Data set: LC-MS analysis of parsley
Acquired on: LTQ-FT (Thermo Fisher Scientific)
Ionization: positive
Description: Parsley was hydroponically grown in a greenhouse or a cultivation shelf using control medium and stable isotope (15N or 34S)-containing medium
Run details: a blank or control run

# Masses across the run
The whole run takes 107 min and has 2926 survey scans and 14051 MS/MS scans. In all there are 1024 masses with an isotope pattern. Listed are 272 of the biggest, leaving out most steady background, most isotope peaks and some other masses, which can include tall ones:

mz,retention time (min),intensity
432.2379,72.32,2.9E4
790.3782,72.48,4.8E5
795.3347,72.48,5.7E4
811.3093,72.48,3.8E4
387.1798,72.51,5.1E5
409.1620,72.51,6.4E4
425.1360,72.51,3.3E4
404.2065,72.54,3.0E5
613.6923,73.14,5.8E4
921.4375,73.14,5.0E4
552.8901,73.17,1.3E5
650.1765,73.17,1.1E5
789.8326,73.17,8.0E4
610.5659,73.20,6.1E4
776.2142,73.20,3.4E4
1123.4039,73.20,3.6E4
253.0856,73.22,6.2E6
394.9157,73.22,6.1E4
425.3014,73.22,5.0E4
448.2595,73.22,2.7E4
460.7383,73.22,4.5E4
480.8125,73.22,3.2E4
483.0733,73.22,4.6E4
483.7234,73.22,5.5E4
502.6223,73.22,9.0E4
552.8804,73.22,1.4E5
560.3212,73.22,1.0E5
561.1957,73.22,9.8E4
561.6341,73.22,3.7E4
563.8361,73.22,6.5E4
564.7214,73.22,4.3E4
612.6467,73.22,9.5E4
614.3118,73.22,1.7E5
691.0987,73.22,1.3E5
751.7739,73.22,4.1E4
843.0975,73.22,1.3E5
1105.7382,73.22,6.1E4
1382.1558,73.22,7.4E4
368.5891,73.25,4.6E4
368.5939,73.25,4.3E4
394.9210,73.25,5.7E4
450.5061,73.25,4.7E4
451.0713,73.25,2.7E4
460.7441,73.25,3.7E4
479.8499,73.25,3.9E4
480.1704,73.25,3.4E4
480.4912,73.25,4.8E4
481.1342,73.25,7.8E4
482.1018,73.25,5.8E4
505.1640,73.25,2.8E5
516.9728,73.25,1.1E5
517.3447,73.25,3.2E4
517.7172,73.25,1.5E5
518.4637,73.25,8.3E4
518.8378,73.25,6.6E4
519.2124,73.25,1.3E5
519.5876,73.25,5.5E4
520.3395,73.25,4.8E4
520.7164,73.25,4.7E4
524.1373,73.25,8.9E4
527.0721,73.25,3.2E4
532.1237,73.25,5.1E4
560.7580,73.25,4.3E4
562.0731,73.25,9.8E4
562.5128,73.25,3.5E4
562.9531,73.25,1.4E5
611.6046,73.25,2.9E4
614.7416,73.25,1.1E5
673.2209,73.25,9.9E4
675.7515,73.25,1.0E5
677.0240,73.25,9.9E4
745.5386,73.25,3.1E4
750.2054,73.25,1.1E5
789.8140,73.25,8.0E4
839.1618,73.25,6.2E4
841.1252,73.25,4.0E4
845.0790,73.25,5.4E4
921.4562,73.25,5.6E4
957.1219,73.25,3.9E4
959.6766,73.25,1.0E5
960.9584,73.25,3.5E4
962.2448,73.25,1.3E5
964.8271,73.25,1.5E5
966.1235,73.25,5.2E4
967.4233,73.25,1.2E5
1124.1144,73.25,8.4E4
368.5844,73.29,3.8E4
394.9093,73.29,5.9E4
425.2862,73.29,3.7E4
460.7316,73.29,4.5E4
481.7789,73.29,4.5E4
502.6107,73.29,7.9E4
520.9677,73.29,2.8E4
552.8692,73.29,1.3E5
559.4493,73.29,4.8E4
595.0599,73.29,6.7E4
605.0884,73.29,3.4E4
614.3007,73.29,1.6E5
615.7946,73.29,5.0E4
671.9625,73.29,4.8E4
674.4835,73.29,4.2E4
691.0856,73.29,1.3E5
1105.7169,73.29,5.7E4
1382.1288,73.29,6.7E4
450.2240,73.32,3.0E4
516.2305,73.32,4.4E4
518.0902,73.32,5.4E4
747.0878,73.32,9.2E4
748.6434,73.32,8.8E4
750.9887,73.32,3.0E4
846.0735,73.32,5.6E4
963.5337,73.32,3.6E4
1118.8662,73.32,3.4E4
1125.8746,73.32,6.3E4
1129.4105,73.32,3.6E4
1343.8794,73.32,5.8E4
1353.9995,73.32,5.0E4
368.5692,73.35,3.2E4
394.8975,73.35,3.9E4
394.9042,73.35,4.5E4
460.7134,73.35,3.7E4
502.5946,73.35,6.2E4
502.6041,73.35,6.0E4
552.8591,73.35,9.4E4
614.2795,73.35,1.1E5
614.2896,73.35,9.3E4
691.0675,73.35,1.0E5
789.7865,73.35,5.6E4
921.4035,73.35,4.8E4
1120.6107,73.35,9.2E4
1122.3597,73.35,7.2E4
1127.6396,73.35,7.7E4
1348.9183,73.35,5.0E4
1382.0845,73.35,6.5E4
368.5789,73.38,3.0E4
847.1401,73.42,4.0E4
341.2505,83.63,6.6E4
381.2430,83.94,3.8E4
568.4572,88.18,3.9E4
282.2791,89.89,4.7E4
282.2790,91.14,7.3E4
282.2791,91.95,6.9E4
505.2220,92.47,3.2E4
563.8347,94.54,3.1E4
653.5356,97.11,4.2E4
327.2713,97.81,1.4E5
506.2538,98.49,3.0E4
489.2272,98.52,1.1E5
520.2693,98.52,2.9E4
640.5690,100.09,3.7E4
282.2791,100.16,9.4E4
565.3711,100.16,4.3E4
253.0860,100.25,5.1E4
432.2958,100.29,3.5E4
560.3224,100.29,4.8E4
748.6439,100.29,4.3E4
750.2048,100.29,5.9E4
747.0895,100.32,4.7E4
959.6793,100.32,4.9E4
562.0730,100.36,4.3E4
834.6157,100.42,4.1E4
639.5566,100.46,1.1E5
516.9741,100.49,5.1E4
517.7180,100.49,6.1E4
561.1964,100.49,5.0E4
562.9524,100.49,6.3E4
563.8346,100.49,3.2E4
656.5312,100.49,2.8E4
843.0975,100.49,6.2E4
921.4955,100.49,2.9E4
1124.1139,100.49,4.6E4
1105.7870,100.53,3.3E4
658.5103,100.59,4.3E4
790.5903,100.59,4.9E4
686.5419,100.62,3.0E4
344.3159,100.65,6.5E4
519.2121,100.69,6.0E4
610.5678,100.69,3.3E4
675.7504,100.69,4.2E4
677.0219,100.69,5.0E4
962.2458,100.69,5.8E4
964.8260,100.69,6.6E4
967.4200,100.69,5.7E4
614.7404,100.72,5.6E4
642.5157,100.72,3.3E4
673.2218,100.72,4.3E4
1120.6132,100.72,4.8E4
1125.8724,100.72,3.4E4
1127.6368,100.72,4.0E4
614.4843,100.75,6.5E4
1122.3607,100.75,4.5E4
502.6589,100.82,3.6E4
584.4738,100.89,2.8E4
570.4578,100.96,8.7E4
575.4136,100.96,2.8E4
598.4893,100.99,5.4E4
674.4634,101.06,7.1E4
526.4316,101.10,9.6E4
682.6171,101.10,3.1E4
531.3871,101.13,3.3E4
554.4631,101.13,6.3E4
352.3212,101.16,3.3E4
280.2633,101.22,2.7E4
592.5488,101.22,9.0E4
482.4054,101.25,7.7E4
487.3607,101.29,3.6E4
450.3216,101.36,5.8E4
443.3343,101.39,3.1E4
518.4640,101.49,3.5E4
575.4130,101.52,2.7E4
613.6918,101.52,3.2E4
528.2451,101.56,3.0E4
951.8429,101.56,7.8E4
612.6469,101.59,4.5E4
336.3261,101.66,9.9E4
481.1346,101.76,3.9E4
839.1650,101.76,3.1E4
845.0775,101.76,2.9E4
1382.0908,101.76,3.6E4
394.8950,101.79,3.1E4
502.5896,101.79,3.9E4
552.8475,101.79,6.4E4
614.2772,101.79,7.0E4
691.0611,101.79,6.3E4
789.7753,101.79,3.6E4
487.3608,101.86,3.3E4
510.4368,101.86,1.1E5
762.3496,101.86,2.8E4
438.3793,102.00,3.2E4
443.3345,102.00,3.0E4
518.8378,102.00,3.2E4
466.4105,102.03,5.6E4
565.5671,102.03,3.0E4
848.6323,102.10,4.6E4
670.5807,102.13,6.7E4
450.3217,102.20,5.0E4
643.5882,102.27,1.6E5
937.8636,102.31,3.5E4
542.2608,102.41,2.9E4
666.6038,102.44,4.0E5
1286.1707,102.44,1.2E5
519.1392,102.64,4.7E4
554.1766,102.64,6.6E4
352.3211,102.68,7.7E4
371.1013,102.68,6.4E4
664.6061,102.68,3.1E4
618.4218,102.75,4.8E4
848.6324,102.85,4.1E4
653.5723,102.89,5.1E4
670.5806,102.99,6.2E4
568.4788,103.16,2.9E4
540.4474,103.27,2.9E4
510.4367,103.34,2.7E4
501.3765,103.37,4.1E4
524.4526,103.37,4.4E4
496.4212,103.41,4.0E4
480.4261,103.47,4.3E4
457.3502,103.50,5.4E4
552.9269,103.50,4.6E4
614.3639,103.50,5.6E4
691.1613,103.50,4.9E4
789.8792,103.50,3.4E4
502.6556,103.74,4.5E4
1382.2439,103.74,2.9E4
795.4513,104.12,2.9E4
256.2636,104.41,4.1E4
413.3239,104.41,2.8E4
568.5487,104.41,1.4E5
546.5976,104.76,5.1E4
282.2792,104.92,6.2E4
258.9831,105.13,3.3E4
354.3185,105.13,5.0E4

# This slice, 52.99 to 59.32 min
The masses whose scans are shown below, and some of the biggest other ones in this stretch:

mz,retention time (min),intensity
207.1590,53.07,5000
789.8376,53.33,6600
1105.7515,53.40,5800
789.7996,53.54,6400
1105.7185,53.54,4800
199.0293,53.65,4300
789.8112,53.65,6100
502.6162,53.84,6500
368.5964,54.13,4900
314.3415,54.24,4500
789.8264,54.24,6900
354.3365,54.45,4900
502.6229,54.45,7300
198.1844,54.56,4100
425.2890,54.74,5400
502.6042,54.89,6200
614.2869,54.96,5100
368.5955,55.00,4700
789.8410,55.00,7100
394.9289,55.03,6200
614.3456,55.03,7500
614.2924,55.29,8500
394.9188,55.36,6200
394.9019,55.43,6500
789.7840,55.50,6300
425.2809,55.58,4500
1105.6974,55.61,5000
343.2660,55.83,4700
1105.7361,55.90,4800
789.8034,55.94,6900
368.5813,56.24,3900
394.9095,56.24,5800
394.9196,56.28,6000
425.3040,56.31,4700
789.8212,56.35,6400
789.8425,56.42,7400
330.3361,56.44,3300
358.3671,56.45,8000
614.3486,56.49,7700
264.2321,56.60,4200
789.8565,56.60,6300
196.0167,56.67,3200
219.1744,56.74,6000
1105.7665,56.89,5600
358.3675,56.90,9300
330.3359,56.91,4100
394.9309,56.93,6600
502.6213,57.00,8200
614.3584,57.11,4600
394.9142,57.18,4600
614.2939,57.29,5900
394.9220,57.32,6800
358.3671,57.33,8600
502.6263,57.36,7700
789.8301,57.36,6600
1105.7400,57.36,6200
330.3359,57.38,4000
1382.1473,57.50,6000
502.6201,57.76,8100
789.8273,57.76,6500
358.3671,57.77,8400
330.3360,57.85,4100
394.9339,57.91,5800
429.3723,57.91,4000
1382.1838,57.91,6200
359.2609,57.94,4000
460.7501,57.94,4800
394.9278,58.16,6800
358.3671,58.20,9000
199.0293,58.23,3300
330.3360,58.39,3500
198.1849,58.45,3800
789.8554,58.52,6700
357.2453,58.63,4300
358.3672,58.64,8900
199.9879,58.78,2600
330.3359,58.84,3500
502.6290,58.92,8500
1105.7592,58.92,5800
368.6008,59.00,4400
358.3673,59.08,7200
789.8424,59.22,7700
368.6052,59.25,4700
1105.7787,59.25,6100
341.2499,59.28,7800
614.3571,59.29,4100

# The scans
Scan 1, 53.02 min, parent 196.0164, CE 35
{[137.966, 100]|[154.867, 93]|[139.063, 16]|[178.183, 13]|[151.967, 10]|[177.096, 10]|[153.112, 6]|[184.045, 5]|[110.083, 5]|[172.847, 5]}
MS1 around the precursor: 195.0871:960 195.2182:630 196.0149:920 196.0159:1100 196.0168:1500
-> Reads as inorganic or metal-containing ion. (p = 0.80) The spectrum may be mixed.

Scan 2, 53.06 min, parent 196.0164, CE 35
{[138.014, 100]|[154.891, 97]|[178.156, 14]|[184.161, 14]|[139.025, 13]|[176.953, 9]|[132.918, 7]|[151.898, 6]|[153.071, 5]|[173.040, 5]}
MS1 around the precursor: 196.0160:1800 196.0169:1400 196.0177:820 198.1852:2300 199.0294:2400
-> Reads as inorganic or metal-containing ion. This scan alone may not settle the call. (p = 0.78) The spectrum may be mixed.

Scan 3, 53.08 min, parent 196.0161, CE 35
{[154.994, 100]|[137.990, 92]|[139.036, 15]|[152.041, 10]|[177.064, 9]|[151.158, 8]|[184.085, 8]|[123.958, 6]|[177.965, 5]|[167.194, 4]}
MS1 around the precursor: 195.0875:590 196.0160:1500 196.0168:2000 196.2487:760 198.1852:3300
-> Reads as inorganic or metal-containing ion. This scan alone may not settle the call. (p = 0.78) The spectrum may be mixed.

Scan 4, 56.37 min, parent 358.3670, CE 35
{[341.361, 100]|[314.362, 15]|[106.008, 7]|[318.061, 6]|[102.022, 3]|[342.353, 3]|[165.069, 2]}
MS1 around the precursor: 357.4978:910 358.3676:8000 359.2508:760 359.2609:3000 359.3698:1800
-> Best ion formula, uncertain: C22H48NO2+. This scan alone may not settle the call. Much of the strong signal is not assigned to this ion.

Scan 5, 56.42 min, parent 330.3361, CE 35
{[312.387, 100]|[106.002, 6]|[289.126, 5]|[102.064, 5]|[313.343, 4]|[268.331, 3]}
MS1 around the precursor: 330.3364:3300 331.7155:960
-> Best ion formula, uncertain: C20H44NO2+. This scan alone may not settle the call. Much of the strong signal is not assigned to this ion.

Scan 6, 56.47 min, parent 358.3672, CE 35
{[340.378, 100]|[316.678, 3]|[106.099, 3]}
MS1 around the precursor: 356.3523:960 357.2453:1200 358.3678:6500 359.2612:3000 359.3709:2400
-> Best ion formula, uncertain: C22H48NO2+. This scan alone may not settle the call. Much of the strong signal is not assigned to this ion.

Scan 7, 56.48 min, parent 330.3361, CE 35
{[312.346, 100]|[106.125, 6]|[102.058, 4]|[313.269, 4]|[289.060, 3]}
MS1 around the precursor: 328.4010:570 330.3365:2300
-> Best ion formula, uncertain: C20H44NO2+. Much of the strong signal is not assigned to this ion.

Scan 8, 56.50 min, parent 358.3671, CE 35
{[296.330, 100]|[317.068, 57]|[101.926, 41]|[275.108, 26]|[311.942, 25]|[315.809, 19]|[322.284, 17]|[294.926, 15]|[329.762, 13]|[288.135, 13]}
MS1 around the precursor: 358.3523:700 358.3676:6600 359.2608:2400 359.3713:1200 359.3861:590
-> Best ion formula, uncertain: C22H48NO2+. Much of the strong signal is not assigned to this ion.

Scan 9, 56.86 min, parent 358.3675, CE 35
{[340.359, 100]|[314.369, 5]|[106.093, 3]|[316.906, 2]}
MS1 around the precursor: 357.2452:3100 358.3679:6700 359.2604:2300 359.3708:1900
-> Ion formula C22H48NO2+; adduct and structure open. (p = 0.98).
Peaks: 340.359 C22H46NO+ loss of H2O
Chance of each structure for C22H44O2 [M+NH4]+: behenic-acid, CCCCCCCCCCCCCCCCCCCCCC(=O)O, p=0.12; not listed, p=0.88

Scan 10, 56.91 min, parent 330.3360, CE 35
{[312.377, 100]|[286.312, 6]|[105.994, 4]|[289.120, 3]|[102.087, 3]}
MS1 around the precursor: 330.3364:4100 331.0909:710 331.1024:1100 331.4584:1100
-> Best ion formula, uncertain: C20H44NO2+. Much of the strong signal is not assigned to this ion.

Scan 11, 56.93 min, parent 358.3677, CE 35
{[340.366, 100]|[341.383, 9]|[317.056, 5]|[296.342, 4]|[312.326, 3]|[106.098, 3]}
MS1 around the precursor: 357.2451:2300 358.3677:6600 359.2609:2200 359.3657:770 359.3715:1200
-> Best ion formula, uncertain: C22H48NO2+. Much of the strong signal is not assigned to this ion.

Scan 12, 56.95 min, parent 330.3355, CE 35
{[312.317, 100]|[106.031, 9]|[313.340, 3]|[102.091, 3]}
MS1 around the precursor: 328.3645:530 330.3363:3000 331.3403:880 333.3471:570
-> Best ion formula, uncertain: C20H44NO2+. This scan alone may not settle the call. Much of the strong signal is not assigned to this ion.

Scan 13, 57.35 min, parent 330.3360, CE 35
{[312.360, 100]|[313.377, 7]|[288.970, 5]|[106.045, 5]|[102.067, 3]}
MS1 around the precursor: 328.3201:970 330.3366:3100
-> Best ion formula, uncertain: C20H44NO2+. Much of the strong signal is not assigned to this ion.

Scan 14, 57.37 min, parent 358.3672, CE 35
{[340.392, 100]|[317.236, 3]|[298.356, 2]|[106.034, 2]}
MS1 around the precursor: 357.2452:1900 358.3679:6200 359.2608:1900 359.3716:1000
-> Best ion formula, uncertain: C22H48NO2+. Much of the strong signal is not assigned to this ion.

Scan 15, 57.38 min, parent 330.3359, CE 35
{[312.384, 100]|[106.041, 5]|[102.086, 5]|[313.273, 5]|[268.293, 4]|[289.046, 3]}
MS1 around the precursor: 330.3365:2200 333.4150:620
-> Best ion formula, uncertain: C20H44NO2+. Much of the strong signal is not assigned to this ion.

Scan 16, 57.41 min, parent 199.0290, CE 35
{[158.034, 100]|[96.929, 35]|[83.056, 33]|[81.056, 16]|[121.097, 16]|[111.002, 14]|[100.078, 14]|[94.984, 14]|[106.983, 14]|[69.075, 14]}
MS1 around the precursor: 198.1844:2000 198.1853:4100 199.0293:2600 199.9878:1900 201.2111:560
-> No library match. No formula scored well.

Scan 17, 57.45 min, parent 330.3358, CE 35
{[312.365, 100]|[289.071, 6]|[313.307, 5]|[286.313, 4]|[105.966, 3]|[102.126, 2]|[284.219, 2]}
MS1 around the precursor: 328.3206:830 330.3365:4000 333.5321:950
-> Best ion formula, uncertain: C20H44NO2+. This scan alone may not settle the call. Much of the strong signal is not assigned to this ion.

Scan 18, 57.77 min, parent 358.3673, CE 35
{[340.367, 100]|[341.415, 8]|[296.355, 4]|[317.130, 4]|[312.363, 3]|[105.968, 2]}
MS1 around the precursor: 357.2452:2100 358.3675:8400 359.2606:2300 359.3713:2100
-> Best ion formula, uncertain: C22H48NO2+. Much of the strong signal is not assigned to this ion.

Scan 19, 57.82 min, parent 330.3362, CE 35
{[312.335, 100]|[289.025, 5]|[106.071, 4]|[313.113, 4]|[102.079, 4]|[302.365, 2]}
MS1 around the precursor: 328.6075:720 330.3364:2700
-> Best ion formula, uncertain: C20H44NO2+. Much of the strong signal is not assigned to this ion.

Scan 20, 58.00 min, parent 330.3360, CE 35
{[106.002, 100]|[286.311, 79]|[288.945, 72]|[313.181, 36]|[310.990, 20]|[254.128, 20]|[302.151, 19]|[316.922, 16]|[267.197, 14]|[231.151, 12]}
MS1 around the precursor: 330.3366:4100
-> Best ion formula, uncertain: C20H44NO2+. Much of the strong signal is not assigned to this ion.

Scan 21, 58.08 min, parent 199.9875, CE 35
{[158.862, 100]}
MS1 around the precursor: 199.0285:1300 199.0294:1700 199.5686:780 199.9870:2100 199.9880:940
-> Reads as inorganic or metal-containing ion. (p = 0.65)

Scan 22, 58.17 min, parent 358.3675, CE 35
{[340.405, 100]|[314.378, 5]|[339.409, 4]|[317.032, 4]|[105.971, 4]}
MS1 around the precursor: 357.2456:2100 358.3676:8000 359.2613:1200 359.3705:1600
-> Best ion formula, uncertain: C22H48NO2+. Much of the strong signal is not assigned to this ion.

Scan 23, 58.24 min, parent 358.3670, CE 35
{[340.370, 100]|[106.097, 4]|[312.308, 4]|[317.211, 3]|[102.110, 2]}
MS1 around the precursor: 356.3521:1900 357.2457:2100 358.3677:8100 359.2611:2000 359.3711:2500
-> Best ion formula, uncertain: C22H48NO2+. This scan alone may not settle the call. Much of the strong signal is not assigned to this ion.

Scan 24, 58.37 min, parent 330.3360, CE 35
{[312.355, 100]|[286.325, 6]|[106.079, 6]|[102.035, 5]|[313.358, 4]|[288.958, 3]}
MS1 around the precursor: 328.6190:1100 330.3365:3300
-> Best ion formula, uncertain: C20H44NO2+. This scan alone may not settle the call. Much of the strong signal is not assigned to this ion.

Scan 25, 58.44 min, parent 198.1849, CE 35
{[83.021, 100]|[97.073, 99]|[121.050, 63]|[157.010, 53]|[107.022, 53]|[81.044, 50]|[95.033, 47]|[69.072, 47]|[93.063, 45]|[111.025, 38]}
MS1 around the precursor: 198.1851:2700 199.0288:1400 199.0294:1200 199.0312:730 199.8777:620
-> Best ion formula, uncertain: C12H24NO+. Much of the strong signal is not assigned to this ion.

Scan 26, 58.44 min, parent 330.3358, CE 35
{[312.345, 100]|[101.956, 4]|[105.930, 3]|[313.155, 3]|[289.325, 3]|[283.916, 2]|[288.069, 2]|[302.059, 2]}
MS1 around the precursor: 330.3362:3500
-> Best ion formula, uncertain: C20H44NO2+. This scan alone may not settle the call. Much of the strong signal is not assigned to this ion.

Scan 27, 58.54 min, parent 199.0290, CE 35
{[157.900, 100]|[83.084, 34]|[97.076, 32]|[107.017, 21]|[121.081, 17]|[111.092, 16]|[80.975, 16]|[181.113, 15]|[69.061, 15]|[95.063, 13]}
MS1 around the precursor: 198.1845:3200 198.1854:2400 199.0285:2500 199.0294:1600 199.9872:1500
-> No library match. No formula scored well.

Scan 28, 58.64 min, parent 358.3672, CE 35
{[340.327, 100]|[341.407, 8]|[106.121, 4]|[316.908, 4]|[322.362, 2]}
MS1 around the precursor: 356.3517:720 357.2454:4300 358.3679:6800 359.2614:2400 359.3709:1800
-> Best ion formula, uncertain: C22H48NO2+. Much of the strong signal is not assigned to this ion.

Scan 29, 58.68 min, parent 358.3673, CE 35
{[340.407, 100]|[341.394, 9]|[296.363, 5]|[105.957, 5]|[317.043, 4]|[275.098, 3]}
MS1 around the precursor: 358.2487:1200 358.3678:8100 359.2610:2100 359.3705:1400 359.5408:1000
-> Best ion formula, uncertain: C22H48NO2+. Much of the strong signal is not assigned to this ion.

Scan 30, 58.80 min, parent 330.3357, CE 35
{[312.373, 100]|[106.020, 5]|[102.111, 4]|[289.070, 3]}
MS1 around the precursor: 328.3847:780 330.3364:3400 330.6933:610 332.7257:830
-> Best ion formula, uncertain: C20H44NO2+. Much of the strong signal is not assigned to this ion.

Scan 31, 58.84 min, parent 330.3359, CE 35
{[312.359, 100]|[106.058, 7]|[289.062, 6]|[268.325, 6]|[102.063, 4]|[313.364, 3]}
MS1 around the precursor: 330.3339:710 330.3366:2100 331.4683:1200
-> Best ion formula, uncertain: C20H44NO2+. Much of the strong signal is not assigned to this ion.

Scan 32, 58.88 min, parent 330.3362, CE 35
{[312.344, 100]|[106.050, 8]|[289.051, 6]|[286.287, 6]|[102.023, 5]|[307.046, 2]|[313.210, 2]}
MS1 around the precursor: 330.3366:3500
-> Best ion formula, uncertain: C20H44NO2+. Much of the strong signal is not assigned to this ion.

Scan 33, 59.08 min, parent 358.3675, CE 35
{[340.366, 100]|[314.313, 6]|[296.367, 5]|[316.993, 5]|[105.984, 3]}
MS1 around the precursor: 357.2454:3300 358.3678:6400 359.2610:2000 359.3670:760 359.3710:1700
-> Best ion formula, uncertain: C22H48NO2+. Much of the strong signal is not assigned to this ion.

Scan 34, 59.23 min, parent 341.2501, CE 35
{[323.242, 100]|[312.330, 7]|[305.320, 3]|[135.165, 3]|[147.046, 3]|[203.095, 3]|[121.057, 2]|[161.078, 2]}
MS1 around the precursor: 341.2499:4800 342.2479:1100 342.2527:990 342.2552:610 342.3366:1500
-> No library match. Formula candidates: C20H37O2S+ 0.08.

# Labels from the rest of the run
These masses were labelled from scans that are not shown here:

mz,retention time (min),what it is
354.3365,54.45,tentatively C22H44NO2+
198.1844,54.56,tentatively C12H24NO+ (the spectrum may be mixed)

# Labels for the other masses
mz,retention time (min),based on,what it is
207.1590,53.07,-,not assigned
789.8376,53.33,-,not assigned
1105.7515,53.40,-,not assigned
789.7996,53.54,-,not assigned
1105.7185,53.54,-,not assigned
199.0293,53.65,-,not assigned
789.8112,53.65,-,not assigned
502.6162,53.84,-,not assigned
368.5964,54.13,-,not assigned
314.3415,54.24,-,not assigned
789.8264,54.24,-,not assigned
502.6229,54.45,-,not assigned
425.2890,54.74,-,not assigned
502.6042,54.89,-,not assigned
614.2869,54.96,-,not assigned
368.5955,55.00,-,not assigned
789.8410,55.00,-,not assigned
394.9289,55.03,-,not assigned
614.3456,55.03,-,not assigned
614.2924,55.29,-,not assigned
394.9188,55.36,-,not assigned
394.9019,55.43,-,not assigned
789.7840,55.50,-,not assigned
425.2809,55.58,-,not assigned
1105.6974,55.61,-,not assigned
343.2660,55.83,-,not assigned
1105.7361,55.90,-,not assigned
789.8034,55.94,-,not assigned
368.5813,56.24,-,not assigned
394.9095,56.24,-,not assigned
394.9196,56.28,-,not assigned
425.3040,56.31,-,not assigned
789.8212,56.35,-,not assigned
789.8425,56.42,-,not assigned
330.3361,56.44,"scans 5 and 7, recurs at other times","tentatively C20H44NO2+ (the spectrum may be mixed) (perhaps background, or a peak's tail)"
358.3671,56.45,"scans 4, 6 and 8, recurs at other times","tentatively C22H48NO2+ (the spectrum may be mixed) (perhaps background, or a peak's tail)"
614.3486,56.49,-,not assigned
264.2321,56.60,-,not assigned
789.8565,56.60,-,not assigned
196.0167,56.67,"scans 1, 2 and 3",probably an inorganic or metal-containing ion
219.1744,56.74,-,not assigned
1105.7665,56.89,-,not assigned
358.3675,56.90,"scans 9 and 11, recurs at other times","C22H48NO2+ (perhaps background, or a peak's tail)"
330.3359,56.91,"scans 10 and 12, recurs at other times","tentatively C20H44NO2+ (the spectrum may be mixed) (perhaps background, or a peak's tail)"
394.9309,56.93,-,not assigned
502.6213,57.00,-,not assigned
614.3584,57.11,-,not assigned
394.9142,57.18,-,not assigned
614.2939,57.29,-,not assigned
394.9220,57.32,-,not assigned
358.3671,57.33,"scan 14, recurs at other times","tentatively C22H48NO2+ (the spectrum may be mixed) (perhaps background, or a peak's tail)"
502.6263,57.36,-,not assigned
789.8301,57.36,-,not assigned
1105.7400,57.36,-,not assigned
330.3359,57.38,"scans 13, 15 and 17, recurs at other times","tentatively C20H44NO2+ (the spectrum may be mixed) (perhaps background, or a peak's tail)"
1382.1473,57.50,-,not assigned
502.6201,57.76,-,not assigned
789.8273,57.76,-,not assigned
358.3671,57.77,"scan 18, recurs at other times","tentatively C22H48NO2+ (the spectrum may be mixed) (perhaps background, or a peak's tail)"
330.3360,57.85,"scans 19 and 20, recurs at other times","tentatively C20H44NO2+ (the spectrum may be mixed) (perhaps background, or a peak's tail)"
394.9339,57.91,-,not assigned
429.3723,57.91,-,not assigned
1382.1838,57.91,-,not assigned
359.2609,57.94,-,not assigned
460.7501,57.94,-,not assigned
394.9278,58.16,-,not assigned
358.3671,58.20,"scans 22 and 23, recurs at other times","tentatively C22H48NO2+ (the spectrum may be mixed) (perhaps background, or a peak's tail)"
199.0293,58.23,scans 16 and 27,not assigned
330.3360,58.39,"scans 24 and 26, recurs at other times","tentatively C20H44NO2+ (the spectrum may be mixed) (perhaps background, or a peak's tail)"
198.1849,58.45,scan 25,tentatively C12H24NO+ (the spectrum may be mixed)
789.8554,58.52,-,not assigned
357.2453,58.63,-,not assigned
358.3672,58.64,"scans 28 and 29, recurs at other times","tentatively C22H48NO2+ (the spectrum may be mixed) (perhaps background, or a peak's tail)"
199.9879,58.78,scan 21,probably an inorganic or metal-containing ion
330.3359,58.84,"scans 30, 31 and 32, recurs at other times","tentatively C20H44NO2+ (the spectrum may be mixed) (perhaps background, or a peak's tail)"
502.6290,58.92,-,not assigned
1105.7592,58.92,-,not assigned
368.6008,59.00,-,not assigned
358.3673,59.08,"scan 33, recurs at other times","tentatively C22H48NO2+ (the spectrum may be mixed) (perhaps background, or a peak's tail)"
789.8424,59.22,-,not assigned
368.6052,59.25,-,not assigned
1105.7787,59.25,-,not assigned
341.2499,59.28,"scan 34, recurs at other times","not assigned (perhaps background, or a peak's tail)"
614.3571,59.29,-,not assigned